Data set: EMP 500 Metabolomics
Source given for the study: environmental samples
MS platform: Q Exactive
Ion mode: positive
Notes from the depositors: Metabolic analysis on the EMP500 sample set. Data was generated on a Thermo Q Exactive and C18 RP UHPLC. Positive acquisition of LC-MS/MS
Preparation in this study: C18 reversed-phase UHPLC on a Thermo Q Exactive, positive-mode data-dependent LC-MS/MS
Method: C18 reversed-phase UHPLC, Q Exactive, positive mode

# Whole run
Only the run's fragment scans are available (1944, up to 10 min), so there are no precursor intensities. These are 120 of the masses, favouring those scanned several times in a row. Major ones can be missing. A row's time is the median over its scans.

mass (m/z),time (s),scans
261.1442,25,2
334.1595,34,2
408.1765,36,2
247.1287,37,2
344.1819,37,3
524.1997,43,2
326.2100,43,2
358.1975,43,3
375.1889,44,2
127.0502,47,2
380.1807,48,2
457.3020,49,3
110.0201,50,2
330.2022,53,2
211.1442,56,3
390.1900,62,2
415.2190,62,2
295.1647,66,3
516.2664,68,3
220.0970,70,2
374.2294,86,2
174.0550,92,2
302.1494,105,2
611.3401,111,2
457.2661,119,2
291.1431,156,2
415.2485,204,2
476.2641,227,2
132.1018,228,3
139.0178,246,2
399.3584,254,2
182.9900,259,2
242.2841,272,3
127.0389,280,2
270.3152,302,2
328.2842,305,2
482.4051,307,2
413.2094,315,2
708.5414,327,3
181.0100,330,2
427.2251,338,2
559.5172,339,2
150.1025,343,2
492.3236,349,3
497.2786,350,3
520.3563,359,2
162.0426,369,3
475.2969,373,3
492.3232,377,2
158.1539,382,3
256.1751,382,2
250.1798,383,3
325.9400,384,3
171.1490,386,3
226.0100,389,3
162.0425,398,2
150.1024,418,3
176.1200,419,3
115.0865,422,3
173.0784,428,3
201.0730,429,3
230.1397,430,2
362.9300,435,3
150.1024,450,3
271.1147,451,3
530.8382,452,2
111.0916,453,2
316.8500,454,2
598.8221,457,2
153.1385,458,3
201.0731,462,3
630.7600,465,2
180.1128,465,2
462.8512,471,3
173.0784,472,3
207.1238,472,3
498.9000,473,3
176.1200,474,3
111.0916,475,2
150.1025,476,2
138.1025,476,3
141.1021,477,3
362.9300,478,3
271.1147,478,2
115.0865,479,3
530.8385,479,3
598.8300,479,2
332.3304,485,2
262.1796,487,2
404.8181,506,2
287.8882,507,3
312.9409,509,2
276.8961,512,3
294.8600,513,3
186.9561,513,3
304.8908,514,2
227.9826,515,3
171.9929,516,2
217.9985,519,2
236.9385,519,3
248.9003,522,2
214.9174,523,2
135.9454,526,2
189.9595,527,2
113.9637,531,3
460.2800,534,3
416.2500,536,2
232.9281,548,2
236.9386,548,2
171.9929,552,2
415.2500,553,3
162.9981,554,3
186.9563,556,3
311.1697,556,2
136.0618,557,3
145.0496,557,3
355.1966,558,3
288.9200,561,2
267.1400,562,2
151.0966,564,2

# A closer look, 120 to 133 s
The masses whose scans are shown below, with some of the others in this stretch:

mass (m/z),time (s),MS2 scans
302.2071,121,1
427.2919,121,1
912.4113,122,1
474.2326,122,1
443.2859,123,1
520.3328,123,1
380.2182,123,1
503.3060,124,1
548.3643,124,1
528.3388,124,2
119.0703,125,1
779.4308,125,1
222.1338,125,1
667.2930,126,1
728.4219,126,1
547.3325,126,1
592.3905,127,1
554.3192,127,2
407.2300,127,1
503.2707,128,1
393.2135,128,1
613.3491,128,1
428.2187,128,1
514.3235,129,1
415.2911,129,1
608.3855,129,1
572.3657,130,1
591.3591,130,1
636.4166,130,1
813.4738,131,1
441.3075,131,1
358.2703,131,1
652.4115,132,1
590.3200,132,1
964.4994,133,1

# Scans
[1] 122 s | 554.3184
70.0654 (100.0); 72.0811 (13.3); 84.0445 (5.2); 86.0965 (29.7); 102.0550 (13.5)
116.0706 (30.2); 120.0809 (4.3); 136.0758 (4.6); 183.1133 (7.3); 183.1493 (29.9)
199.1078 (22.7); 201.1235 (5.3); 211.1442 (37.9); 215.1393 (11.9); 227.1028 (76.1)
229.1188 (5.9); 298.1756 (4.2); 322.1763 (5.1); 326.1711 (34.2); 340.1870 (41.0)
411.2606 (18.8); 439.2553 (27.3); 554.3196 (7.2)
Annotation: C26H44N5O8+; most likely C26H43N5O8 as [M+H]+. No structure assigned. Confidence 0.76.
Candidates for C26H43N5O8 [M+H]+, with the chance of each:
- CC(C)CC(NC(=O)C1CCCN1)C(=O)NC(CCC(=O)O)C(=O)NC(C(=O)N1CCCC1C(=O)O)C(C)C (in silico): 5%
- CCC(C)C(NC(=O)C1CCCN1)C(=O)NC(CCC(=O)O)C(=O)NC(C(=O)N1CCCC1C(=O)O)C(C)C (in silico): 4%
- CC(C)CC(NC(=O)C1CCCN1C(=O)C(NC(=O)C1CCCN1C(=O)C(N)CCC(=O)O)C(C)C)C(=O)O: 3%
- CC(C)CC(NC(=O)C(NC(=O)C(CCC(=O)O)NC(=O)C1CCCN1)C(C)C)C(=O)N1CCCC1C(=O)O (in silico): 3%
- something else: 85%
Fragment ions:
- 70.0654 C4H8N+
- 72.0811 C4H10N+
- 84.0445 C4H6NO+
- 86.0965 C5H12N+
- 102.0550 C4H8NO2+
- 116.0706 C5H10NO2+
- 120.0809 C8H10N+
- 136.0758 C8H10NO+
- 183.1133 C9H15N2O2+
- 183.1493 C10H19N2O+
- 199.1078 C9H15N2O3+
- 201.1235 C9H17N2O3+
- 211.1442 C11H19N2O2+
- 215.1393 C10H19N2O3+
- 227.1028 C10H15N2O4+
- 229.1188 C10H17N2O4+
- 298.1756 C14H24N3O4+
- 322.1763 C16H24N3O4+
- 326.1711 C15H24N3O5+
- 340.1870 C16H26N3O5+
- 411.2606 C20H35N4O5+ (loss of C6H9NO3)
- 439.2553 C21H35N4O6+ (loss of C5H9NO2)
- 554.3196 C26H44N5O8+ (precursor)

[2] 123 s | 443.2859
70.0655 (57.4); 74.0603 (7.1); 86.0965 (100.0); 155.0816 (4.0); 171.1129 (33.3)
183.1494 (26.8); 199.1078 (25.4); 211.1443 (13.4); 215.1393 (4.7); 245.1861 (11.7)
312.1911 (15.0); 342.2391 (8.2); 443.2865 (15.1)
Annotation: C21H39N4O6+; most likely C21H38N4O6 as [M+H]+. No structure assigned. Confidence 0.97.
Fragment ions:
- 70.0655 C4H8N+
- 74.0603 C3H8NO+
- 86.0965 C5H12N+
- 155.0816 C7H11N2O2+
- 171.1129 C8H15N2O2+
- 183.1494 C10H19N2O+
- 199.1078 C9H15N2O3+
- 211.1443 C11H19N2O2+
- 215.1393 C10H19N2O3+
- 245.1861 C12H25N2O3+ (loss of C9H14N2O3)
- 312.1911 C15H26N3O4+ (loss of C6H13NO2)
- 342.2391 C17H32N3O4+ (loss of C4H7NO2)
- 443.2865 C21H39N4O6+ (precursor)

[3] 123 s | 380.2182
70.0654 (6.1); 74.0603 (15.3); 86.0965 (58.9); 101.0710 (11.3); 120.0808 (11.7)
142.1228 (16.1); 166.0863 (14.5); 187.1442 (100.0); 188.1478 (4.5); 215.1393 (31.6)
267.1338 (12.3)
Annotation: C19H30N3O5+; most likely C19H29N3O5 as [M+H]+. No structure assigned. Confidence 0.98. Likely class: Polypeptides.
Candidates for C19H29N3O5 [M+H]+, with the chance of each:
- Thr-Ile-Phe, CCC(C)C(NC(=O)C(N)C(C)O)C(=O)NC(Cc1ccccc1)C(=O)O: 44%
- Thr-Leu-Phe, CC(C)CC(NC(=O)C(N)C(C)O)C(=O)NC(Cc1ccccc1)C(=O)O: 7%
- something else: 49%
Fragment ions:
- 70.0654 C4H8N+
- 74.0603 C3H8NO+
- 86.0965 C5H12N+
- 101.0710 C4H9N2O+
- 120.0808 C8H10N+
- 142.1228 C8H16NO+
- 166.0863 C9H12NO2+
- 187.1442 C9H19N2O2+ (loss of C10H11NO3)
- 215.1393 C10H19N2O3+ (loss of C9H11NO2)
- 267.1338 C13H19N2O4+ (loss of C6H11NO)

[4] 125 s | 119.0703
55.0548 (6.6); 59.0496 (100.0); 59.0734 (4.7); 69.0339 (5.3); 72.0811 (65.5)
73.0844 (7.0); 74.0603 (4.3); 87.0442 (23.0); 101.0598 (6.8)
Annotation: C5H11O3+; most likely C5H10O3 as [M+H]+. No structure assigned. Confidence 0.96.
Candidates for C5H10O3 [M+H]+, with the chance of each:
- COC(=O)CC(C)O: 19%
- 3-hydroxypentanoic acid, CCC(O)CC(=O)O: 10%
- 3-methoxybutanoic acid, COC(C)CC(=O)O: 5%
- something else: 66%
Fragment ions:
- 55.0548 C4H7+ (loss of CH2O2 + H2O)
- 59.0496 C3H7O+ (loss of C2H4O2)
- 69.0339 C4H5O+
- 87.0442 C4H7O2+ (loss of CH4O)
- 101.0598 C5H9O2+ (loss of H2O)

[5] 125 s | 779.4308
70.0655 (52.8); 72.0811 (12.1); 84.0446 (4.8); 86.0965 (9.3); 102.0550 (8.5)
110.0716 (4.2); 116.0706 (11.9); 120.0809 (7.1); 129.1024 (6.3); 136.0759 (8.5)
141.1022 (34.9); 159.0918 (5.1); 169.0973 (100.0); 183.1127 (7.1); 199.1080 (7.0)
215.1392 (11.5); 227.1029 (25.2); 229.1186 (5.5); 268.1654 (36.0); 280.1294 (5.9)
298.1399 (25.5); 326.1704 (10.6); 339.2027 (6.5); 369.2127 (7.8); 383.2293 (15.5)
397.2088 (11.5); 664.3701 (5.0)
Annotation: By mass alone: 169.0973 C8H13N2O2+, 159.0918 C10H11N2+, 141.1022 C7H13N2O+, 136.0759 C8H10NO+, 129.1024 C6H13N2O+, 120.0809 C8H10N+, 116.0706 C5H10NO2+, 102.0550 C4H8NO2+, 86.0965 C5H12N+, 72.0811 C4H10N+, 70.0655 C4H8N+.

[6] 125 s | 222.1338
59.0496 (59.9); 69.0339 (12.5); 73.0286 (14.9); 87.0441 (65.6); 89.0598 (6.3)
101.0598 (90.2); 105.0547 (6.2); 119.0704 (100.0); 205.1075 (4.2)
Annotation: C9H20NO5+; most likely C9H16O5 as [M+NH4]+. No structure assigned. Confidence 0.99.
Candidates for C9H16O5 [M+NH4]+, with the chance of each:
- [(2R)-4-methoxy-4-oxobutan-2-yl] (3R)-3-hydroxybutanoate, COC(=O)CC(C)OC(=O)CC(C)O (in silico): 15%
- something else: 85%
Fragment ions:
- 59.0496 C3H7O+ (loss of C6H13NO4)
- 69.0339 C4H5O+
- 73.0286 C3H5O2+ (loss of C6H15NO3)
- 87.0441 C4H7O2+ (loss of C5H13NO3)
- 89.0598 C4H9O2+ (loss of C5H11NO3)
- 101.0598 C5H9O2+ (loss of C4H11NO3)
- 105.0547 C4H9O3+ (loss of C5H11NO2)
- 119.0704 C5H11O3+ (loss of C4H9NO2)
- 205.1075 C9H17O5+ (loss of NH3)

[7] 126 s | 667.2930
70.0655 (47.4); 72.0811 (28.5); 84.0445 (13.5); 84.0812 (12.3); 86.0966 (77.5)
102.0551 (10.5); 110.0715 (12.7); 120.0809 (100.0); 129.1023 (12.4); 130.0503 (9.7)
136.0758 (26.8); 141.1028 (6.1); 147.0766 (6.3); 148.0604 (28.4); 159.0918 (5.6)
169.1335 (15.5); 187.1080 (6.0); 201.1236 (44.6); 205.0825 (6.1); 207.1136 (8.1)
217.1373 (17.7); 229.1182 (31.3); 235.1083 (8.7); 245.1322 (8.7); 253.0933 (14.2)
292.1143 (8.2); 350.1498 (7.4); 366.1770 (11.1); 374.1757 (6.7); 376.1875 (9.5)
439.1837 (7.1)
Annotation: By mass alone: 169.1335 C9H17N2O+, 159.0918 C10H11N2+, 147.0766 C5H11N2O3+, 141.1028 C7H13N2O+, 136.0758 C8H10NO+, 130.0503 C5H8NO3+, 129.1023 C6H13N2O+, 120.0809 C8H10N+, 110.0715 C5H8N3+, 102.0551 C4H8NO2+, 86.0966 C5H12N+, 84.0812 C5H10N+, 84.0445 C4H6NO+, 72.0811 C4H10N+, 70.0655 C4H8N+.

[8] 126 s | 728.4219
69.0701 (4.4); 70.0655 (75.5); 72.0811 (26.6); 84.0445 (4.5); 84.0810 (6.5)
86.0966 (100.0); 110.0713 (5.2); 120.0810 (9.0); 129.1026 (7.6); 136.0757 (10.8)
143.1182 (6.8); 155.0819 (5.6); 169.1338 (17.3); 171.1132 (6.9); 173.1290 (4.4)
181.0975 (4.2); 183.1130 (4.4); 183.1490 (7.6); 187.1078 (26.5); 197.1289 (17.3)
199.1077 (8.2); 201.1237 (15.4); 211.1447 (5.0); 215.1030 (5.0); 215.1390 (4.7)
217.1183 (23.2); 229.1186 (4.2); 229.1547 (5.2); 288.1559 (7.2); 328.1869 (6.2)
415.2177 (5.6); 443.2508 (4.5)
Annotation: Best ion formula, uncertain: C33H58N7O11+. Confidence 0.58.
Fragment ions:
- 69.0701 C5H9+
- 70.0655 C4H8N+
- 72.0811 C4H10N+
- 84.0445 C4H6NO+
- 84.0810 C5H10N+
- 86.0966 C5H12N+
- 110.0713 C5H8N3+
- 120.0810 C8H10N+
- 129.1026 C6H13N2O+
- 136.0757 C8H10NO+
- 143.1182 C7H15N2O+
- 155.0819 C7H11N2O2+
- 169.1338 C9H17N2O+
- 171.1132 C8H15N2O2+
- 173.1290 C8H17N2O2+
- 181.0975 C9H13N2O2+
- 183.1130 C9H15N2O2+
- 183.1490 C10H19N2O+
- 187.1078 C8H15N2O3+
- 197.1289 C10H17N2O2+
- 199.1077 C9H15N2O3+
- 201.1237 C9H17N2O3+
- 211.1447 C11H19N2O2+
- 215.1390 C10H19N2O3+
- 217.1183 C9H17N2O4+
- 229.1547 C11H21N2O3+

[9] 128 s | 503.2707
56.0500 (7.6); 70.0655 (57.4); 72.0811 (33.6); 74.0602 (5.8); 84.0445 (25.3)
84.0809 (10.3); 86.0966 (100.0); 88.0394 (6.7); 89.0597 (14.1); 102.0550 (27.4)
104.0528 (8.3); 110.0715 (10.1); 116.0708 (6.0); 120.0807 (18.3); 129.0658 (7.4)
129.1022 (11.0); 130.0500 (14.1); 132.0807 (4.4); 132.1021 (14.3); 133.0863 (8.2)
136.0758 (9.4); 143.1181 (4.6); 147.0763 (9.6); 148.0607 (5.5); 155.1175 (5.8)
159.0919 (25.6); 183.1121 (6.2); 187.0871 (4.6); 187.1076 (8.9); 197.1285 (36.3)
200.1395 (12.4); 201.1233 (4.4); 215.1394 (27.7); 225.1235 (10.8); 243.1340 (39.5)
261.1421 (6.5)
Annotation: C22H39N4O9+; most likely C22H38N4O9 as [M+H]+. No structure assigned. Confidence 0.71.
Candidates for C22H38N4O9 [M+H]+, with the chance of each:
- CC(C)CC(N)C(=O)NC(CCC(=O)O)C(=O)NC(CCC(=O)O)C(=O)NC(CC(C)C)C(=O)O: 13%
- something else: 87%
Fragment ions:
- 56.0500 C3H6N+
- 70.0655 C4H8N+
- 72.0811 C4H10N+
- 74.0602 C3H8NO+
- 84.0445 C4H6NO+
- 84.0809 C5H10N+
- 86.0966 C5H12N+
- 88.0394 C3H6NO2+
- 89.0597 C4H9O2+
- 102.0550 C4H8NO2+
- 110.0715 C5H8N3+
- 116.0708 C5H10NO2+
- 120.0807 C8H10N+
- 129.0658 C5H9N2O2+
- 129.1022 C6H13N2O+
- 130.0500 C5H8NO3+
- 132.0807 C9H10N+
- 132.1021 C6H14NO2+
- 133.0863 C6H13O3+
- 136.0758 C8H10NO+
- 143.1181 C7H15N2O+
- 147.0763 C5H11N2O3+
- 148.0607 C5H10NO4+
- 155.1175 C8H15N2O+
- 159.0919 C10H11N2+
- 183.1121 C9H15N2O2+
- 187.0871 C11H11N2O+
- 187.1076 C8H15N2O3+
- 197.1285 C10H17N2O2+
- 200.1395 C9H18N3O2+
- 201.1233 C9H17N2O3+
- 215.1394 C10H19N2O3+
- 225.1235 C11H17N2O3+
- 243.1340 C11H19N2O4+

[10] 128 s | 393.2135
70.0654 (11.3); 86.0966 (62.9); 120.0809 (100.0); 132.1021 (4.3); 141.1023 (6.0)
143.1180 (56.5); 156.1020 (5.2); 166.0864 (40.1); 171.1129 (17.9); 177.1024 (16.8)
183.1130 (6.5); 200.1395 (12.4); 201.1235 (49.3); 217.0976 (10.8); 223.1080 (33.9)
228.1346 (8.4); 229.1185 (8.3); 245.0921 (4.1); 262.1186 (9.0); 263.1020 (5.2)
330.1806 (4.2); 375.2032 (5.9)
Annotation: C19H29N4O5+; most likely C19H28N4O5 as [M+H]+. No structure assigned. Confidence 0.96. Likely class: Polypeptides.
Fragment ions:
- 70.0654 C4H8N+
- 86.0966 C5H12N+
- 120.0809 C8H10N+
- 132.1021 C6H14NO2+
- 141.1023 C7H13N2O+
- 143.1180 C7H15N2O+
- 156.1020 C8H14NO2+
- 166.0864 C9H12NO2+
- 171.1129 C8H15N2O2+
- 177.1024 C10H13N2O+
- 183.1130 C9H15N2O2+
- 200.1395 C9H18N3O2+ (loss of C10H11NO3)
- 201.1235 C9H17N2O3+ (loss of C10H12N2O2)
- 217.0976 C12H13N2O2+ (loss of C7H16N2O3)
- 223.1080 C11H15N2O3+ (loss of C8H14N2O2)
- 228.1346 C10H18N3O3+ (loss of C9H11NO2)
- 229.1185 C10H17N2O4+ (loss of C9H12N2O)
- 245.0921 C13H13N2O3+ (loss of C6H16N2O2)
- 262.1186 C13H16N3O3+ (loss of C6H13NO2)
- 263.1020 C13H15N2O4+ (loss of C6H14N2O)
- 330.1806 C18H24N3O3+ (loss of CH5NO2)
- 375.2032 C19H27N4O4+ (loss of H2O)

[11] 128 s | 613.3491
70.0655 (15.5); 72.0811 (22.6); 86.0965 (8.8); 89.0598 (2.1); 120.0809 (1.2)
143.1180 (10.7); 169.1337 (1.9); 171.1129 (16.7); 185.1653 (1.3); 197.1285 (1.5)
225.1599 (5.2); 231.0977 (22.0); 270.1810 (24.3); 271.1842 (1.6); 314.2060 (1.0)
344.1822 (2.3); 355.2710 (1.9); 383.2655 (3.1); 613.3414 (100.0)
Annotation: By mass alone: 171.1129 C8H15N2O2+, 169.1337 C9H17N2O+, 143.1180 C7H15N2O+, 89.0598 C4H9O2+, 86.0965 C5H12N+, 72.0811 C4H10N+, 70.0655 C4H8N+. Formula candidates: C29H54N2NaO8S+, score 0.12.

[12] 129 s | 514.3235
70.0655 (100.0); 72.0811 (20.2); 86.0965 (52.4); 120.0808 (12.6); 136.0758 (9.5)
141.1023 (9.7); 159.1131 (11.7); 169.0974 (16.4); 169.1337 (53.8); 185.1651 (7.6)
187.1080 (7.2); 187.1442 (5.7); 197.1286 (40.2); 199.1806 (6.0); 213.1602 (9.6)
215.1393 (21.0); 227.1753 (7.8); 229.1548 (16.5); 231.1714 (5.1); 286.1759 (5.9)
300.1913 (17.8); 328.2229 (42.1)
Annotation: C24H44N5O7+; most likely C24H43N5O7 as [M+H]+. No structure assigned. Confidence 0.93. Likely class: Polypeptides.
Fragment ions:
- 70.0655 C4H8N+
- 72.0811 C4H10N+
- 86.0965 C5H12N+
- 120.0808 C8H10N+
- 136.0758 C8H10NO+
- 141.1023 C7H13N2O+
- 159.1131 C7H15N2O2+
- 169.0974 C8H13N2O2+
- 169.1337 C9H17N2O+
- 185.1651 C10H21N2O+
- 187.1080 C8H15N2O3+
- 187.1442 C9H19N2O2+
- 197.1286 C10H17N2O2+
- 199.1806 C11H23N2O+
- 213.1602 C11H21N2O2+
- 215.1393 C10H19N2O3+
- 227.1753 C12H23N2O2+
- 229.1548 C11H21N2O3+
- 231.1714 C11H23N2O3+
- 286.1759 C13H24N3O4+
- 300.1913 C14H26N3O4+
- 328.2229 C16H30N3O4+ (loss of C8H14N2O3)

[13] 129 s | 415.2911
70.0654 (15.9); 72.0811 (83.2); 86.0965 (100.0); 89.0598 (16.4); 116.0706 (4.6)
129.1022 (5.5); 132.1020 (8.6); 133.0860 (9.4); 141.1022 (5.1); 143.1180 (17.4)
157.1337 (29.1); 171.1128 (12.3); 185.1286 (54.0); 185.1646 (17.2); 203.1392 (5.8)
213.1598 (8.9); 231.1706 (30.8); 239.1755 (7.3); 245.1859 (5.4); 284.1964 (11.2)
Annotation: C20H39N4O5+; most likely C20H38N4O5 as [M+H]+. No structure assigned. Confidence 0.96. Likely class: Polypeptides.
Candidates for C20H38N4O5 [M+H]+, with the chance of each:
- CCC(C)C(NC(=O)C(NC(=O)C(NC(=O)C(C)N)C(C)CC)C(C)C)C(=O)O (in silico): 7%
- CCC(C)C(NC(=O)C(C)N)C(=O)NC(C(=O)NC(CC(C)C)C(=O)O)C(C)C (in silico): 3%
- something else: 90%
Fragment ions:
- 70.0654 C4H8N+
- 72.0811 C4H10N+
- 86.0965 C5H12N+
- 116.0706 C5H10NO2+
- 129.1022 C6H13N2O+
- 132.1020 C6H14NO2+
- 141.1022 C7H13N2O+
- 143.1180 C7H15N2O+
- 157.1337 C8H17N2O+
- 171.1128 C8H15N2O2+
- 185.1286 C9H17N2O2+
- 185.1646 C10H21N2O+
- 203.1392 C9H19N2O3+
- 213.1598 C11H21N2O2+
- 231.1706 C11H23N2O3+ (loss of C9H16N2O2)
- 239.1755 C13H23N2O2+ (loss of C7H16N2O3)
- 245.1859 C12H25N2O3+ (loss of C8H14N2O2)
- 284.1964 C14H26N3O3+ (loss of C6H13NO2)

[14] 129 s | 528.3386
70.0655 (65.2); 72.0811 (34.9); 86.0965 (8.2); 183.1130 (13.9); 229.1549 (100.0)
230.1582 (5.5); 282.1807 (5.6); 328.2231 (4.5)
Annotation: C25H46N5O7+; most likely C25H45N5O7 as [M+H]+. No structure assigned. Confidence 0.96. Likely class: Polypeptides.
Fragment ions:
- 70.0655 C4H8N+
- 72.0811 C4H10N+
- 86.0965 C5H12N+
- 183.1130 C9H15N2O2+
- 229.1549 C11H21N2O3+
- 282.1807 C14H24N3O3+
- 328.2231 C16H30N3O4+

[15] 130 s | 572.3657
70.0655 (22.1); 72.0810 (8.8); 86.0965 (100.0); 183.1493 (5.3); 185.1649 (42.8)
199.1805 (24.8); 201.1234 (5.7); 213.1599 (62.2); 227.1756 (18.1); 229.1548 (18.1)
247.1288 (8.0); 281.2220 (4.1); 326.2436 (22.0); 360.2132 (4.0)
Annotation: By mass alone: 86.0965 C5H12N+, 72.0810 C4H10N+, 70.0655 C4H8N+.

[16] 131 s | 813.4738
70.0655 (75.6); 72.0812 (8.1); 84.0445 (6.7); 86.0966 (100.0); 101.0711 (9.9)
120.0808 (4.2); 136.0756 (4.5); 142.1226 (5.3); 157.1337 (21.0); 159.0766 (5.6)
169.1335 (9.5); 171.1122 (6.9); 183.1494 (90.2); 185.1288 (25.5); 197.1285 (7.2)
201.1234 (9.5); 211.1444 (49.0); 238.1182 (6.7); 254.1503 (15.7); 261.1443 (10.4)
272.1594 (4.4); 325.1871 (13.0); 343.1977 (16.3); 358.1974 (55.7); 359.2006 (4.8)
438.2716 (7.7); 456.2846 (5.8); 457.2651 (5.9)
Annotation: By mass alone: 159.0766 C6H11N2O3+, 157.1337 C8H17N2O+, 142.1226 C8H16NO+, 101.0711 C4H9N2O+, 86.0966 C5H12N+, 84.0445 C4H6NO+, 72.0812 C4H10N+, 70.0655 C4H8N+.

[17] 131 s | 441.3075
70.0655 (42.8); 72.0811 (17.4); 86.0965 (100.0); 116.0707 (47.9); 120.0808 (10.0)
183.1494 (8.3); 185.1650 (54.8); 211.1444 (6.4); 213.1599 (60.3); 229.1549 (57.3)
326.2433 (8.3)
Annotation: C22H41N4O5+; most likely C22H40N4O5 as [M+H]+. No structure assigned. Confidence 0.98. Likely class: Polypeptides.
Fragment ions:
- 70.0655 C4H8N+
- 72.0811 C4H10N+
- 86.0965 C5H12N+
- 116.0707 C5H10NO2+
- 120.0808 C8H10N+
- 183.1494 C10H19N2O+
- 185.1650 C10H21N2O+
- 211.1444 C11H19N2O2+
- 213.1599 C11H21N2O2+
- 229.1549 C11H21N2O3+
- 326.2433 C17H32N3O3+ (loss of C5H9NO2)

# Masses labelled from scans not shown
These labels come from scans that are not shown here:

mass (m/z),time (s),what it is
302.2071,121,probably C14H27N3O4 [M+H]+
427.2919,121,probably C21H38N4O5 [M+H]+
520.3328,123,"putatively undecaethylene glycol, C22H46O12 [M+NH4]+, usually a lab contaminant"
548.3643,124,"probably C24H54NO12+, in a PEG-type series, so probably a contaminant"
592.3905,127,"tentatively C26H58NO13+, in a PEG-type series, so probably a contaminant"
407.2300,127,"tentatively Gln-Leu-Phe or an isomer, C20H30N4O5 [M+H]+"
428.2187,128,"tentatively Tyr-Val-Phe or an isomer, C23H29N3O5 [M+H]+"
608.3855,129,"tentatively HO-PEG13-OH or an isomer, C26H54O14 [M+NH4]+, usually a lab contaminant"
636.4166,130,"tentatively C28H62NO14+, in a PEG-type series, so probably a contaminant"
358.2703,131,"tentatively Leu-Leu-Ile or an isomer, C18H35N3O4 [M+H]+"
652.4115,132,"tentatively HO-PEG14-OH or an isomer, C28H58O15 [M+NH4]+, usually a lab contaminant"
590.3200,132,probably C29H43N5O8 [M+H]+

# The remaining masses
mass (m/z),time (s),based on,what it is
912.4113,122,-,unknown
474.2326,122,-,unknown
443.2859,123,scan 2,probably C21H38N4O6 [M+H]+
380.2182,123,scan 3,probably C19H29N3O5 [M+H]+
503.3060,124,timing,"probably [M+H]+ of the molecule that gives 520.3328 (putatively undecaethylene glycol), usually a lab contaminant"
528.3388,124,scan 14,probably C25H45N5O7 [M+H]+
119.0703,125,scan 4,probably C5H10O3 [M+H]+
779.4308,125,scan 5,unknown
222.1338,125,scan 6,probably C9H16O5 [M+NH4]+
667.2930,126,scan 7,unknown
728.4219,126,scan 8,tentatively C33H58N7O11+
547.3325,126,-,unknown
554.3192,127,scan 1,probably C26H43N5O8 [M+H]+
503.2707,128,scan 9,probably C22H38N4O9 [M+H]+
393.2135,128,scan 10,probably C19H28N4O5 [M+H]+
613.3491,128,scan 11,unknown
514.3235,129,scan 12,probably C24H43N5O7 [M+H]+
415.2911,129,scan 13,probably C20H38N4O5 [M+H]+
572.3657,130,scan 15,unknown
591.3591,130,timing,"probably [M+H]+ of the molecule that gives 608.3855 (tentatively HO-PEG13-OH or an isomer), usually a lab contaminant"
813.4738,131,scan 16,unknown
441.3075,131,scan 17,probably C22H40N4O5 [M+H]+
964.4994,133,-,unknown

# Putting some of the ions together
- At 123 s, 2 masses probably come from one molecule, putatively undecaethylene glycol (C22H46O12), usually a lab contaminant: 520.3328 [M+NH4]+ and 503.3060 [M+H]+.
- At 129 s, 2 masses probably come from one molecule, tentatively HO-PEG13-OH or an isomer (C26H54O14), usually a lab contaminant: 608.3855 [M+NH4]+ and 591.3591 [M+H]+.